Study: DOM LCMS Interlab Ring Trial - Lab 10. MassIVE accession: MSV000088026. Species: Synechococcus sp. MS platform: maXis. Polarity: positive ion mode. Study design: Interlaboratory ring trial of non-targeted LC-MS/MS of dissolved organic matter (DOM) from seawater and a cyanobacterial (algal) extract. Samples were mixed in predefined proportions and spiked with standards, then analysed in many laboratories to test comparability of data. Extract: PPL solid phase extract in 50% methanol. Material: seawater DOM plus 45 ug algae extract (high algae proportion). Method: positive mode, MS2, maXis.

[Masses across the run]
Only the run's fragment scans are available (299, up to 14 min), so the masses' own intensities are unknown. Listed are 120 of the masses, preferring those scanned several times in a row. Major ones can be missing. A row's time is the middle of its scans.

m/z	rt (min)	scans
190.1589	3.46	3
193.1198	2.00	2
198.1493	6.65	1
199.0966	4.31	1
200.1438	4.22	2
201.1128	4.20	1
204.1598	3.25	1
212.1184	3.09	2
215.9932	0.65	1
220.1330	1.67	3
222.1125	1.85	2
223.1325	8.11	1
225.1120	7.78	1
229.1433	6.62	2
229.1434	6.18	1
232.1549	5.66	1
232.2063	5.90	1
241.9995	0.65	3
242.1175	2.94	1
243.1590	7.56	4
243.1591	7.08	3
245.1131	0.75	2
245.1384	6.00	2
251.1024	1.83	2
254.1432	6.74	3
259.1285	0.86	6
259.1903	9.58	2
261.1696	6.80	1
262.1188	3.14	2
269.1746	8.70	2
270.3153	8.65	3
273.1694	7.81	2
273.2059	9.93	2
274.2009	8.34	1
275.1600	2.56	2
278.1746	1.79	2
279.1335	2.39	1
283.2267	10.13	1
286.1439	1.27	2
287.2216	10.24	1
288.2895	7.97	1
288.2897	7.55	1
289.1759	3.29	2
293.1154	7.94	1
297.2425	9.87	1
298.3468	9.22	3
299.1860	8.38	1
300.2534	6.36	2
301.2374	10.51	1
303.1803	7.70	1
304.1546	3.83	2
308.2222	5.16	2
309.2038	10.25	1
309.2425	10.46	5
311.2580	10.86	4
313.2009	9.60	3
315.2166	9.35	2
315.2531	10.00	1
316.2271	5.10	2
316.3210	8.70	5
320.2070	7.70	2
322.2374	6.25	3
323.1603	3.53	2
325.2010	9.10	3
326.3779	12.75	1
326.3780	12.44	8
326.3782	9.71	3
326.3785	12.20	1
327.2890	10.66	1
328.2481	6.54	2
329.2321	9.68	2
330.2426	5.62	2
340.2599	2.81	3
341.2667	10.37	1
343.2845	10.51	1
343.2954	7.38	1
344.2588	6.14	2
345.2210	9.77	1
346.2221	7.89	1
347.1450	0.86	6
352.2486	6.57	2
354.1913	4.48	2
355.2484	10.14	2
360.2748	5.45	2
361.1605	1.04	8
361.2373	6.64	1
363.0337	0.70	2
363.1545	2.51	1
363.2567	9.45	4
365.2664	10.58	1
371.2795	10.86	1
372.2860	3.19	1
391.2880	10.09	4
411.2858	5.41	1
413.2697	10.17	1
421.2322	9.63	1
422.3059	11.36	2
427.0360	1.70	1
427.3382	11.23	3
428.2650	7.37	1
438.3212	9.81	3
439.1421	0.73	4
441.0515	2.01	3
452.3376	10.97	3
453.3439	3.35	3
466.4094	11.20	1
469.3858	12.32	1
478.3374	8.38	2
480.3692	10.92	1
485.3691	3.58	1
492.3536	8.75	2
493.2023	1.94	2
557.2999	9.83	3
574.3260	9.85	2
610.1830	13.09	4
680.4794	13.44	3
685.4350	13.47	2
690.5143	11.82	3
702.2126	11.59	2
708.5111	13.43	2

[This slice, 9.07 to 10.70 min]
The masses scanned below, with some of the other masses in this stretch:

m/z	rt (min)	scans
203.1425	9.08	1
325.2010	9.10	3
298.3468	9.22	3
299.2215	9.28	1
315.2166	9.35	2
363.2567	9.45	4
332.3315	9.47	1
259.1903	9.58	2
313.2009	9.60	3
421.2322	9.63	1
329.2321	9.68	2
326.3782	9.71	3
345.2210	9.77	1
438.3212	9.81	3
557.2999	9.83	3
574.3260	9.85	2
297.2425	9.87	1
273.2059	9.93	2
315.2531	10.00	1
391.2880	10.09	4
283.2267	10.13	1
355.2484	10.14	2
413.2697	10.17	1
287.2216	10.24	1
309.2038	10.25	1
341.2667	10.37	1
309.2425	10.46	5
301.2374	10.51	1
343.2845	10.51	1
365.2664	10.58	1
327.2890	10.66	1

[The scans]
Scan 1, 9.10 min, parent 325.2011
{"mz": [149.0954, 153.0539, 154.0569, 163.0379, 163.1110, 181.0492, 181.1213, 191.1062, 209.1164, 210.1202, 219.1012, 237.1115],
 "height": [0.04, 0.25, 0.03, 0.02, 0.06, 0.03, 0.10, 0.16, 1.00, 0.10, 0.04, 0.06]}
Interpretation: Ion C18H29O5+, likely [M+H]+ of C18H28O5; structure open. Confidence 0.97.
Annotated peaks:
- 153.0539 = C8H9O3+
- 163.1110 = C11H15O+
- 181.1213 = C11H17O2+
- 191.1062 = C12H15O2+
- 209.1164 = C12H17O3+
- 237.1115 = C13H17O4+ loss of C5H12O

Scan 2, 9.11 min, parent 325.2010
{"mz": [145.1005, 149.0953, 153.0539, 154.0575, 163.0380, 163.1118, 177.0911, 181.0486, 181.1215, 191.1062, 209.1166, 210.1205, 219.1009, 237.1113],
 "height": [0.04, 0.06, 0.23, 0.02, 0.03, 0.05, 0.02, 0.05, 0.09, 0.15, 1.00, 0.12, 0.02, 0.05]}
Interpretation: Ion C18H29O5+, likely [M+H]+ of C18H28O5; structure open. Confidence 0.76.
Annotated peaks:
- 145.1005 = C11H13+
- 149.0953 = C10H13O+
- 153.0539 = C8H9O3+
- 163.1118 = C11H15O+
- 181.0486 = C9H9O4+
- 181.1215 = C11H17O2+
- 191.1062 = C12H15O2+
- 209.1166 = C12H17O3+
- 237.1113 = C13H17O4+ loss of C5H12O

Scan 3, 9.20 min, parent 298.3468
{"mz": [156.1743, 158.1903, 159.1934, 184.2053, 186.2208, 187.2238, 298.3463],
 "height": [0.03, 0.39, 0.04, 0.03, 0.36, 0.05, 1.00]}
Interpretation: Composition C20H44N+; not identified further. Confidence 1.00. Class: Organonitrogen compounds.
Annotated peaks:
- 156.1743 = C10H22N+
- 158.1903 = C10H24N+
- 184.2053 = C12H26N+
- 186.2208 = C12H28N+
- 298.3463 = C20H44N+ (precursor)

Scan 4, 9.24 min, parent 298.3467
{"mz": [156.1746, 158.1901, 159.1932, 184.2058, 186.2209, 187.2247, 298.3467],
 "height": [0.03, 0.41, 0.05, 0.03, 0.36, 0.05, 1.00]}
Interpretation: Composition C20H44N+; not identified further. Confidence 1.00.
Annotated peaks:
- 156.1746 = C10H22N+
- 158.1901 = C10H24N+
- 184.2058 = C12H26N+
- 186.2209 = C12H28N+
- 298.3467 = C20H44N+ (precursor)

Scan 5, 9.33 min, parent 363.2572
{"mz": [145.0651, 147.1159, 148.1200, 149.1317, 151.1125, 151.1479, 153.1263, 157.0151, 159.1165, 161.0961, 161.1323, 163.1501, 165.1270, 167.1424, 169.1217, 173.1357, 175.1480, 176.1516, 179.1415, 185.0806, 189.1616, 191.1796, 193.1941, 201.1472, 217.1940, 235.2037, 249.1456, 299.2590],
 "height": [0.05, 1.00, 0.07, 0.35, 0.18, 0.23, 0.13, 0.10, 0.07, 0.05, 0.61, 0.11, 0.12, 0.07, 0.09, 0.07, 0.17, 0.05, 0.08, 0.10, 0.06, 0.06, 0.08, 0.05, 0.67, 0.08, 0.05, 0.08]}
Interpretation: Fragments with one fitting formula: 161.1323 C12H17+, 159.1165 C12H15+, 151.1479 C11H19+, 149.1317 C11H17+, 147.1159 C11H15+. Ranked ion formulas (unconfirmed): C19H39O4S+, score 0.09. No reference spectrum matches.

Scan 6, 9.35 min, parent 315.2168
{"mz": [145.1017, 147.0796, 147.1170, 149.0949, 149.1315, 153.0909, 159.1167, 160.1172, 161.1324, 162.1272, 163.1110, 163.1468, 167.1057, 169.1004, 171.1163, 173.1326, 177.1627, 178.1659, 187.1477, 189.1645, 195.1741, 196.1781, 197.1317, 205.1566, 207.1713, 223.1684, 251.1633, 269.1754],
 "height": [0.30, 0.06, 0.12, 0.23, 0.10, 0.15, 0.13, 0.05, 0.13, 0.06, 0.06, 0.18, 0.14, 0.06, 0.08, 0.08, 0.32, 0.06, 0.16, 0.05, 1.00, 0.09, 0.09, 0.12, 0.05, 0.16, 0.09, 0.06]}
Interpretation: Tentative composition C17H31O5+. Confidence 0.60.
Annotated peaks:
- 147.0796 = C10H11O+
- 147.1170 = C11H15+
- 149.0949 = C10H13O+
- 149.1315 = C11H17+
- 153.0909 = C9H13O2+
- 159.1167 = C12H15+
- 161.1324 = C12H17+
- 163.1110 = C11H15O+
- 163.1468 = C12H19+
- 167.1057 = C10H15O2+
- 169.1004 = C13H13+
- 171.1163 = C13H15+
- 173.1326 = C13H17+
- 177.1627 = C13H21+
- 187.1477 = C14H19+
- 195.1741 = C13H23O+
- 197.1317 = C15H17+
- 223.1684 = C14H23O2+ loss of C3H8O3
- 251.1633 = C15H23O3+

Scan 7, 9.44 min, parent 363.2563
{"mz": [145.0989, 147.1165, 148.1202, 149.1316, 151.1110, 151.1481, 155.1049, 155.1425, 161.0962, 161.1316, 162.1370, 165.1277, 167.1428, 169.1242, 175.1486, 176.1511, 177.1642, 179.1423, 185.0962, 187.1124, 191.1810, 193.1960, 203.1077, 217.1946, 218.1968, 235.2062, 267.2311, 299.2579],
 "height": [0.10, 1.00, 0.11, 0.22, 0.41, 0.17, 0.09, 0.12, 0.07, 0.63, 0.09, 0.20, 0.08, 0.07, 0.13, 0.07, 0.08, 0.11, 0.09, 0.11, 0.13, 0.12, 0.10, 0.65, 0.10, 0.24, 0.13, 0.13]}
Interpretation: Fragments with one fitting formula: 161.1316 C12H17+, 155.1425 C10H19O+, 151.1481 C11H19+, 149.1316 C11H17+, 147.1165 C11H15+. Ranked ion formulas (unconfirmed): C19H39O4S+, score 0.29. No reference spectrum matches.

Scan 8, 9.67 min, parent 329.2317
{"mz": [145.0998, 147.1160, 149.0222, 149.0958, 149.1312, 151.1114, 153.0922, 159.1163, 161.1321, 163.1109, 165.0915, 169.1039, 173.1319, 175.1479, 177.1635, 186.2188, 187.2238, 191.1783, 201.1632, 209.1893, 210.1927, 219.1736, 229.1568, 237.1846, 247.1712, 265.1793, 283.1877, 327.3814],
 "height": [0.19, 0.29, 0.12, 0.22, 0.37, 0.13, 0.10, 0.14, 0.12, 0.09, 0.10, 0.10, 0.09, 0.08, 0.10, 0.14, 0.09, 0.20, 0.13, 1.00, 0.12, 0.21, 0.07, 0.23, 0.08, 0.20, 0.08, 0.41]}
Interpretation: Ion C18H33O5+, likely [M+H]+ of C18H32O5; structure open. Confidence 0.74.
Annotated peaks:
- 145.0998 = C11H13+
- 147.1160 = C11H15+
- 149.0958 = C10H13O+
- 149.1312 = C11H17+
- 151.1114 = C10H15O+
- 159.1163 = C12H15+
- 161.1321 = C12H17+
- 163.1109 = C11H15O+
- 173.1319 = C13H17+
- 175.1479 = C13H19+
- 177.1635 = C13H21+
- 191.1783 = C14H23+
- 201.1632 = C15H21+
- 209.1893 = C14H25O+
- 219.1736 = C15H23O+
- 229.1568 = C16H21O+
- 237.1846 = C15H25O2+ loss of C3H8O3
- 265.1793 = C16H25O3+

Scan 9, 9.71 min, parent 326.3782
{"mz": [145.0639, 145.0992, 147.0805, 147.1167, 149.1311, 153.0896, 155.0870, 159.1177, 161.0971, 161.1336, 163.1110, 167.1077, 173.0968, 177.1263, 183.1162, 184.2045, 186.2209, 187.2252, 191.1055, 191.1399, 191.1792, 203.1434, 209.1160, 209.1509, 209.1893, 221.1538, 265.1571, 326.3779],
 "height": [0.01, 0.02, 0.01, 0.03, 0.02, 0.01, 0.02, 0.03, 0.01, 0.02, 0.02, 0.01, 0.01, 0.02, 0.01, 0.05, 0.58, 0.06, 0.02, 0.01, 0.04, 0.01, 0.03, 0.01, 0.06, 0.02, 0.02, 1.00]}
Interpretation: [M]+ of C22H48N; a weak lead is Didecyl-dimethylammonium, CCCCCCCCCC[N+](C)(C)CCCCCCCCCC or something close to it. Confidence 0.57. Class: Organonitrogen compounds.
Annotated peaks:
- 184.2045 = C12H26N+
- 186.2209 = C12H28N+
- 326.3779 = C22H48N+ (precursor)

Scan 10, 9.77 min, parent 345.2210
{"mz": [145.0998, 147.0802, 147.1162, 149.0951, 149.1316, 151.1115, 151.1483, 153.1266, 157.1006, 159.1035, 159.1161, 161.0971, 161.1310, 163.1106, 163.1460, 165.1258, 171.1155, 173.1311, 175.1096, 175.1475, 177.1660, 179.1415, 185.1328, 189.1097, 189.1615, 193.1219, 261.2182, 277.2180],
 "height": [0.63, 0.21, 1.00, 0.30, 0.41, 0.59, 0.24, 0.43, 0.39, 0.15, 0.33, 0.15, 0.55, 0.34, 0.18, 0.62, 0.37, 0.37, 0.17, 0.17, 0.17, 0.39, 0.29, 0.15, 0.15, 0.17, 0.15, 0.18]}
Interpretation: Fragments with one fitting formula: 173.1311 C13H17+, 171.1155 C13H15+, 159.1161 C12H15+, 157.1006 C12H13+, 151.1483 C11H19+, 151.1115 C10H15O+, 149.1316 C11H17+, 147.1162 C11H15+. No formula scored well. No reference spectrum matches.

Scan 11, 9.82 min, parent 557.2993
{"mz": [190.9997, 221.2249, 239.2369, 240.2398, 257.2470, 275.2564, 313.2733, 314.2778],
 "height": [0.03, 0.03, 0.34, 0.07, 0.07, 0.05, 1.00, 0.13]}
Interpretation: Tentatively the lipid SQMG 16:0 (C25H48O11S, [M+H]+). Confidence 0.64.
Annotated peaks:
- 239.2369 = C16H31O+
- 257.2470 = C16H33O2+
- 275.2564 = C16H35O3+
- 313.2733 = C19H37O3+

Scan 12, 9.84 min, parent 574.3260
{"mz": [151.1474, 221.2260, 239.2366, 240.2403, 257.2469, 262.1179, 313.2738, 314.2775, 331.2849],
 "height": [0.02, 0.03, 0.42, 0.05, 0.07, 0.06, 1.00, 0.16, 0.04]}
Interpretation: Appears at about the same time as scan 11, and the two masses fit one molecule, C25H48O11S, as [M+H]+ there and [M+NH4]+ here. Tentatively the lipid SQMG 16:0 (C25H48O11S, [M+NH4]+). Confidence 0.54.
Annotated peaks:
- 239.2366 = C16H31O+
- 257.2469 = C16H33O2+
- 313.2738 = C19H37O3+
- 331.2849 = C19H39O4+

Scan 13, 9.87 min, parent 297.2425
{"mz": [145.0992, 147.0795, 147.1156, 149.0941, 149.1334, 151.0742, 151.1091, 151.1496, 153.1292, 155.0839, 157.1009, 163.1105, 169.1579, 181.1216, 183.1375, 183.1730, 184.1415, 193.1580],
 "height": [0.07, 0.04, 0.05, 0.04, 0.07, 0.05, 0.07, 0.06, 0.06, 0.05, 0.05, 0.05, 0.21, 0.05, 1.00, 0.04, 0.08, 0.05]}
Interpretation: Ion C18H33O3+, likely [M+H]+ of C18H32O3; structure open. Confidence 0.89.
Annotated peaks:
- 147.0795 = C10H11O+
- 147.1156 = C11H15+
- 151.0742 = C9H11O2+
- 157.1009 = C12H13+
- 163.1105 = C11H15O+
- 169.1579 = C11H21O+
- 181.1216 = C11H17O2+
- 183.1375 = C11H19O2+
- 183.1730 = C12H23O+
- 193.1580 = C13H21O+

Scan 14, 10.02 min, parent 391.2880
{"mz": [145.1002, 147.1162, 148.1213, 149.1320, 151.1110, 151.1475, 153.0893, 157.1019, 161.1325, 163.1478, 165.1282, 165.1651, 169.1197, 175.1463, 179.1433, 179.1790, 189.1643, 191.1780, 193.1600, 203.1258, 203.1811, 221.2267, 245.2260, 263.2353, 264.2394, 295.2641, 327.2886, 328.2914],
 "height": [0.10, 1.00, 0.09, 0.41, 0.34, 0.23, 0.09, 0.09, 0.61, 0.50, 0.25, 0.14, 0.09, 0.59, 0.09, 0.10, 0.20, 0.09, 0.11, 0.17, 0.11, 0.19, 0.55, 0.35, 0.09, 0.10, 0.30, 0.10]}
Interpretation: Fragments with one fitting formula: 163.1478 C12H19+, 161.1325 C12H17+, 151.1475 C11H19+, 149.1320 C11H17+, 147.1162 C11H15+, 145.1002 C11H13+. No formula scored well. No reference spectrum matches.

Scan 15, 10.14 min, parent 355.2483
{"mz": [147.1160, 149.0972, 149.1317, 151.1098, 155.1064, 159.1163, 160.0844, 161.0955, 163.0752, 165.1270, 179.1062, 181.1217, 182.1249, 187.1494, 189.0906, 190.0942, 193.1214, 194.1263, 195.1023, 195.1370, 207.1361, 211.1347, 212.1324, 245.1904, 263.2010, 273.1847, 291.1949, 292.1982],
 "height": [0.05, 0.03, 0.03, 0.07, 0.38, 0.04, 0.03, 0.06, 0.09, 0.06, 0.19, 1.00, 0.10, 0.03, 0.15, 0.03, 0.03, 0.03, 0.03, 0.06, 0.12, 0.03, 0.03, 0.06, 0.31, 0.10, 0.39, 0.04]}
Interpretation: Tentative composition C20H35O5+. This scan alone may not settle the call. Confidence 0.86.
Annotated peaks:
- 147.1160 = C11H15+
- 155.1064 = C9H15O2+
- 161.0955 = C11H13O+
- 163.0752 = C10H11O2+
- 165.1270 = C11H17O+
- 179.1062 = C11H15O2+
- 181.1217 = C11H17O2+
- 189.0906 = C12H13O2+
- 195.1370 = C12H19O2+
- 245.1904 = C17H25O+
- 263.2010 = C17H27O2+ loss of C3H8O3
- 273.1847 = C18H25O2+
- 291.1949 = C18H27O3+

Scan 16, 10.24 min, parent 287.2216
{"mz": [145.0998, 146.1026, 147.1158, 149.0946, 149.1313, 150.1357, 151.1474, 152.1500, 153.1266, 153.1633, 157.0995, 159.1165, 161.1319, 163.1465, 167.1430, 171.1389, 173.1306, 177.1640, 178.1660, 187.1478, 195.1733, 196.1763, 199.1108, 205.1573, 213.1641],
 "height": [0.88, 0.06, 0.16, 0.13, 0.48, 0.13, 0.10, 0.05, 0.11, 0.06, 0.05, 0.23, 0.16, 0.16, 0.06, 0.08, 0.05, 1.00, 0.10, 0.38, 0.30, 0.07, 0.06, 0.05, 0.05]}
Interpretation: Ion C16H31O4+, likely [M+H]+ of C16H30O4; structure open. Confidence 0.95.
Annotated peaks:
- 145.0998 = C11H13+
- 147.1158 = C11H15+
- 149.0946 = C10H13O+
- 149.1313 = C11H17+
- 151.1474 = C11H19+
- 153.1266 = C10H17O+
- 153.1633 = C11H21+
- 167.1430 = C11H19O+
- 177.1640 = C13H21+
- 187.1478 = C14H19+
- 195.1733 = C13H23O+ loss of C3H8O3
- 205.1573 = C14H21O+

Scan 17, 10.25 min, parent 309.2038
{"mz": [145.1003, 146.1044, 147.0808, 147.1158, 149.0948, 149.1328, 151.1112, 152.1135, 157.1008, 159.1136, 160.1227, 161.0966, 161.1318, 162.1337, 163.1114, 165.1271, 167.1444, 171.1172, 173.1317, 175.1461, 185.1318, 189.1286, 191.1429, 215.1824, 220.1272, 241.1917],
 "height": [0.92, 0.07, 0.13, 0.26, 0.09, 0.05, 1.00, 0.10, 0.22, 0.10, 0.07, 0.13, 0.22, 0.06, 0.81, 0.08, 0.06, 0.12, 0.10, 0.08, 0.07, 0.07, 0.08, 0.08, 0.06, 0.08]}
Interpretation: Comes out with scan 16, and the two masses fit one molecule, C16H30O4, as [M+H]+ there and [M+Na]+ here. That would make the ion C16H30NaO4+.
Annotated peaks:
- 145.1003 = C11H13+
- 147.0808 = C10H11O+
- 147.1158 = C11H15+
- 149.0948 = C10H13O+
- 149.1328 = C11H17+
- 151.1112 = C10H15O+
- 157.1008 = C12H13+
- 161.1318 = C12H17+
- 163.1114 = C11H15O+
- 165.1271 = C11H17O+
- 171.1172 = C13H15+
- 173.1317 = C13H17+
- 185.1318 = C14H17+
- 191.1429 = C13H19O+

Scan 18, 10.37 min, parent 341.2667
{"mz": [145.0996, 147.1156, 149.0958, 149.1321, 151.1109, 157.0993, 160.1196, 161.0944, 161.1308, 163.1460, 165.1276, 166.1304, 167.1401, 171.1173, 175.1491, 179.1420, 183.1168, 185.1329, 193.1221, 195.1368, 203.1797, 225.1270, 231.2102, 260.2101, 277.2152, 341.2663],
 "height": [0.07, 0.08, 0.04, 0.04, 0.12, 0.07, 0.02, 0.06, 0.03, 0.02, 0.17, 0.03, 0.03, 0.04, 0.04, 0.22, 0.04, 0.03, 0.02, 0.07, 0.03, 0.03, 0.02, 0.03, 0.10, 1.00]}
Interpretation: Fragments with one fitting formula: 149.1321 C11H17+. No formula scored well. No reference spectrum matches.

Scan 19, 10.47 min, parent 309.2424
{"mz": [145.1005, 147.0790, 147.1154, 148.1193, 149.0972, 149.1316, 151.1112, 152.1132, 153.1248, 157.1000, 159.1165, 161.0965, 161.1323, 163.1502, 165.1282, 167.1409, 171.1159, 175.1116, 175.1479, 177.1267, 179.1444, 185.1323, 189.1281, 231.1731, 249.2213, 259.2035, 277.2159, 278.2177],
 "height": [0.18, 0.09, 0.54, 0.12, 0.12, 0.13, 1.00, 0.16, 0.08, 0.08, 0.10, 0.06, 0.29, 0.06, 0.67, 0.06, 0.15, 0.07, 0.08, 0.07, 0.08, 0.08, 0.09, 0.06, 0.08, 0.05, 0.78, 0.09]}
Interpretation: Mass differences fit CH4O to 277.2159. Fragments with one fitting formula: 161.1323 C12H17+, 151.1112 C10H15O+, 149.1316 C11H17+. No formula scored well. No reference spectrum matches.

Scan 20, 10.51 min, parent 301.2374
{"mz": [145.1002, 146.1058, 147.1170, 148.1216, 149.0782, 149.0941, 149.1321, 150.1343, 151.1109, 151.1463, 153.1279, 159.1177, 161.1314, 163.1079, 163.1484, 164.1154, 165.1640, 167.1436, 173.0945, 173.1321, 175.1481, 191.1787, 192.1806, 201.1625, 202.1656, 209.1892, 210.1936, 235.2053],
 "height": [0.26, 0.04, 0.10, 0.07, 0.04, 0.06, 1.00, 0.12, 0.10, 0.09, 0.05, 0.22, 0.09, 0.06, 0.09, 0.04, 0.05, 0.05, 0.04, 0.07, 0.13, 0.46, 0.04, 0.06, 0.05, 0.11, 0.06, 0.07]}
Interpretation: Ion C17H33O4+, likely [M+H]+ of C17H32O4; structure open. Confidence 0.84. Class: Fatty Acyls.
Annotated peaks:
- 145.1002 = C11H13+
- 147.1170 = C11H15+
- 149.1321 = C11H17+
- 151.1109 = C10H15O+
- 161.1314 = C12H17+
- 163.1484 = C12H19+
- 165.1640 = C12H21+
- 191.1787 = C14H23+
- 201.1625 = C15H21+
- 209.1892 = C14H25O+ loss of C3H8O3
- 235.2053 = C16H27O+

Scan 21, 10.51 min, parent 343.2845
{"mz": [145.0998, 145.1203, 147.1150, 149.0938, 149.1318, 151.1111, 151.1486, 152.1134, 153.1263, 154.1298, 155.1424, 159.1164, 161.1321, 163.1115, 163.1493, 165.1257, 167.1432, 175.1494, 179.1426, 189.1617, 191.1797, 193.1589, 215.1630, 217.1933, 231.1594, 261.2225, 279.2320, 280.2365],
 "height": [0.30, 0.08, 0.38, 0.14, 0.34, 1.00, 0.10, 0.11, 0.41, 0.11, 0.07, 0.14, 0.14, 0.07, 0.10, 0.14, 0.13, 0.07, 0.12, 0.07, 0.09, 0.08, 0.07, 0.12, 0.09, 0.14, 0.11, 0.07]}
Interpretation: Ion C20H39O4+, likely [M+H]+ of C20H38O4; structure open. Confidence 0.81.
Annotated peaks:
- 145.0998 = C11H13+
- 149.1318 = C11H17+
- 151.1111 = C10H15O+
- 151.1486 = C11H19+
- 153.1263 = C10H17O+
- 155.1424 = C10H19O+
- 159.1164 = C12H15+
- 161.1321 = C12H17+
- 163.1115 = C11H15O+
- 167.1432 = C11H19O+
- 179.1426 = C12H19O+
- 215.1630 = C12H23O3+
- 231.1594 = C12H23O4+
- 279.2320 = C18H31O2+

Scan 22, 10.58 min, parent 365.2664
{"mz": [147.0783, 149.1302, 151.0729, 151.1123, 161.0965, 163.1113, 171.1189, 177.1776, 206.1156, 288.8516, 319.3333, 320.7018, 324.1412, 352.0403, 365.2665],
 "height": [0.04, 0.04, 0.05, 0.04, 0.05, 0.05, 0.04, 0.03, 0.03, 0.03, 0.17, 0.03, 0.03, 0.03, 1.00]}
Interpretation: Appears at about the same time as scan 21, and together they fit one molecule, C20H38O4, as [M+H]+ there and [M+Na]+ here. The ion is then C20H38NaO4+.

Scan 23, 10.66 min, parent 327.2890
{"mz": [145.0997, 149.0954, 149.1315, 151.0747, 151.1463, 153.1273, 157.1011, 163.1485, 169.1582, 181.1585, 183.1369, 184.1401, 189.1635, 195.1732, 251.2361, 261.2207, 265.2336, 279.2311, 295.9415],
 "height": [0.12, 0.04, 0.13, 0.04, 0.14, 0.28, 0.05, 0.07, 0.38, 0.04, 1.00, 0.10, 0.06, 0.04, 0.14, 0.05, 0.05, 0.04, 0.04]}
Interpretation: Tentative composition C20H39O3+. Confidence 0.81.
Structure candidates for C20H38O3 [M+H]+, most likely first:
- 11-nonoxyundec-8-enoic acid, CCCCCCCCCOCCC=CCCCCCCC(=O)O, p=0.05
- 2-Oxophytanic acid, CC(C)CCCC(C)CCCC(C)CCCC(C)C(=O)C(=O)O, p=0.05
- not listed, p=0.90
Annotated peaks:
- 145.0997 = C11H13+
- 149.1315 = C11H17+
- 153.1273 = C10H17O+
- 163.1485 = C12H19+
- 169.1582 = C11H21O+
- 181.1585 = C12H21O+
- 183.1369 = C11H19O2+
- 251.2361 = C17H31O+ loss of C3H8O2
- 261.2207 = C18H29O+

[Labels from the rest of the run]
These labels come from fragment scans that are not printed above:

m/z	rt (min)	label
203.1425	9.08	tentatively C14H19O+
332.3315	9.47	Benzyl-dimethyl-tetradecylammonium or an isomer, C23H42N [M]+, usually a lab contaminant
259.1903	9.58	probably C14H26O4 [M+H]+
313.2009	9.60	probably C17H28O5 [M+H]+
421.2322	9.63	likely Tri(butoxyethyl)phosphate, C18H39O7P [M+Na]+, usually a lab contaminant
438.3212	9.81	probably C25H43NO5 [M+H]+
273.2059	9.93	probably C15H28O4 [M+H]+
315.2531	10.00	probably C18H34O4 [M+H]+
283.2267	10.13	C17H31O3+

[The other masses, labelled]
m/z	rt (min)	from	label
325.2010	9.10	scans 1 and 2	probably C18H28O5 [M+H]+
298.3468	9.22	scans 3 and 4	C20H44N+
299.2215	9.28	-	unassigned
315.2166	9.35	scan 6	tentatively C17H31O5+
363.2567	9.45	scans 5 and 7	unassigned
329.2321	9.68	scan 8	probably C18H32O5 [M+H]+
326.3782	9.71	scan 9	tentatively Didecyl-dimethylammonium or an isomer, C22H48N [M]+, usually a lab contaminant
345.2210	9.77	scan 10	unassigned
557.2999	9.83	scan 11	tentatively SQMG 16:0, C25H48O11S [M+H]+
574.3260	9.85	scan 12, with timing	probably [M+NH4]+ of the molecule that gives 557.2999 (tentatively SQMG 16:0)
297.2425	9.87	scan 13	probably C18H32O3 [M+H]+
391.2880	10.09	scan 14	unassigned
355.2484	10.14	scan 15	tentatively C20H35O5+
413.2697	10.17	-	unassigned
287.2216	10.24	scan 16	probably C16H30O4 [M+H]+
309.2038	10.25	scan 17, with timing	probably [M+Na]+ of the molecule that gives 287.2216 (C16H30O4)
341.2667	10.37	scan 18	unassigned
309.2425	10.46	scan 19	unassigned
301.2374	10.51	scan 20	probably C17H32O4 [M+H]+
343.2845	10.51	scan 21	probably C20H38O4 [M+H]+
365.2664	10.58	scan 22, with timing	probably [M+Na]+ of the molecule that gives 343.2845 (C20H38O4)
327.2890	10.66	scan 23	tentatively C20H39O3+

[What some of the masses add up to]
- At 9.83 min, 2 masses probably come from one molecule, tentatively SQMG 16:0 (C25H48O11S): 557.2999 [M+H]+ and 574.3260 [M+NH4]+.
- At 10.24 min, 2 masses probably come from one molecule, C16H30O4: 287.2216 [M+H]+ and 309.2038 [M+Na]+.
- At 10.51 min, 2 masses probably come from one molecule, C20H38O4: 343.2845 [M+H]+ and 365.2664 [M+Na]+.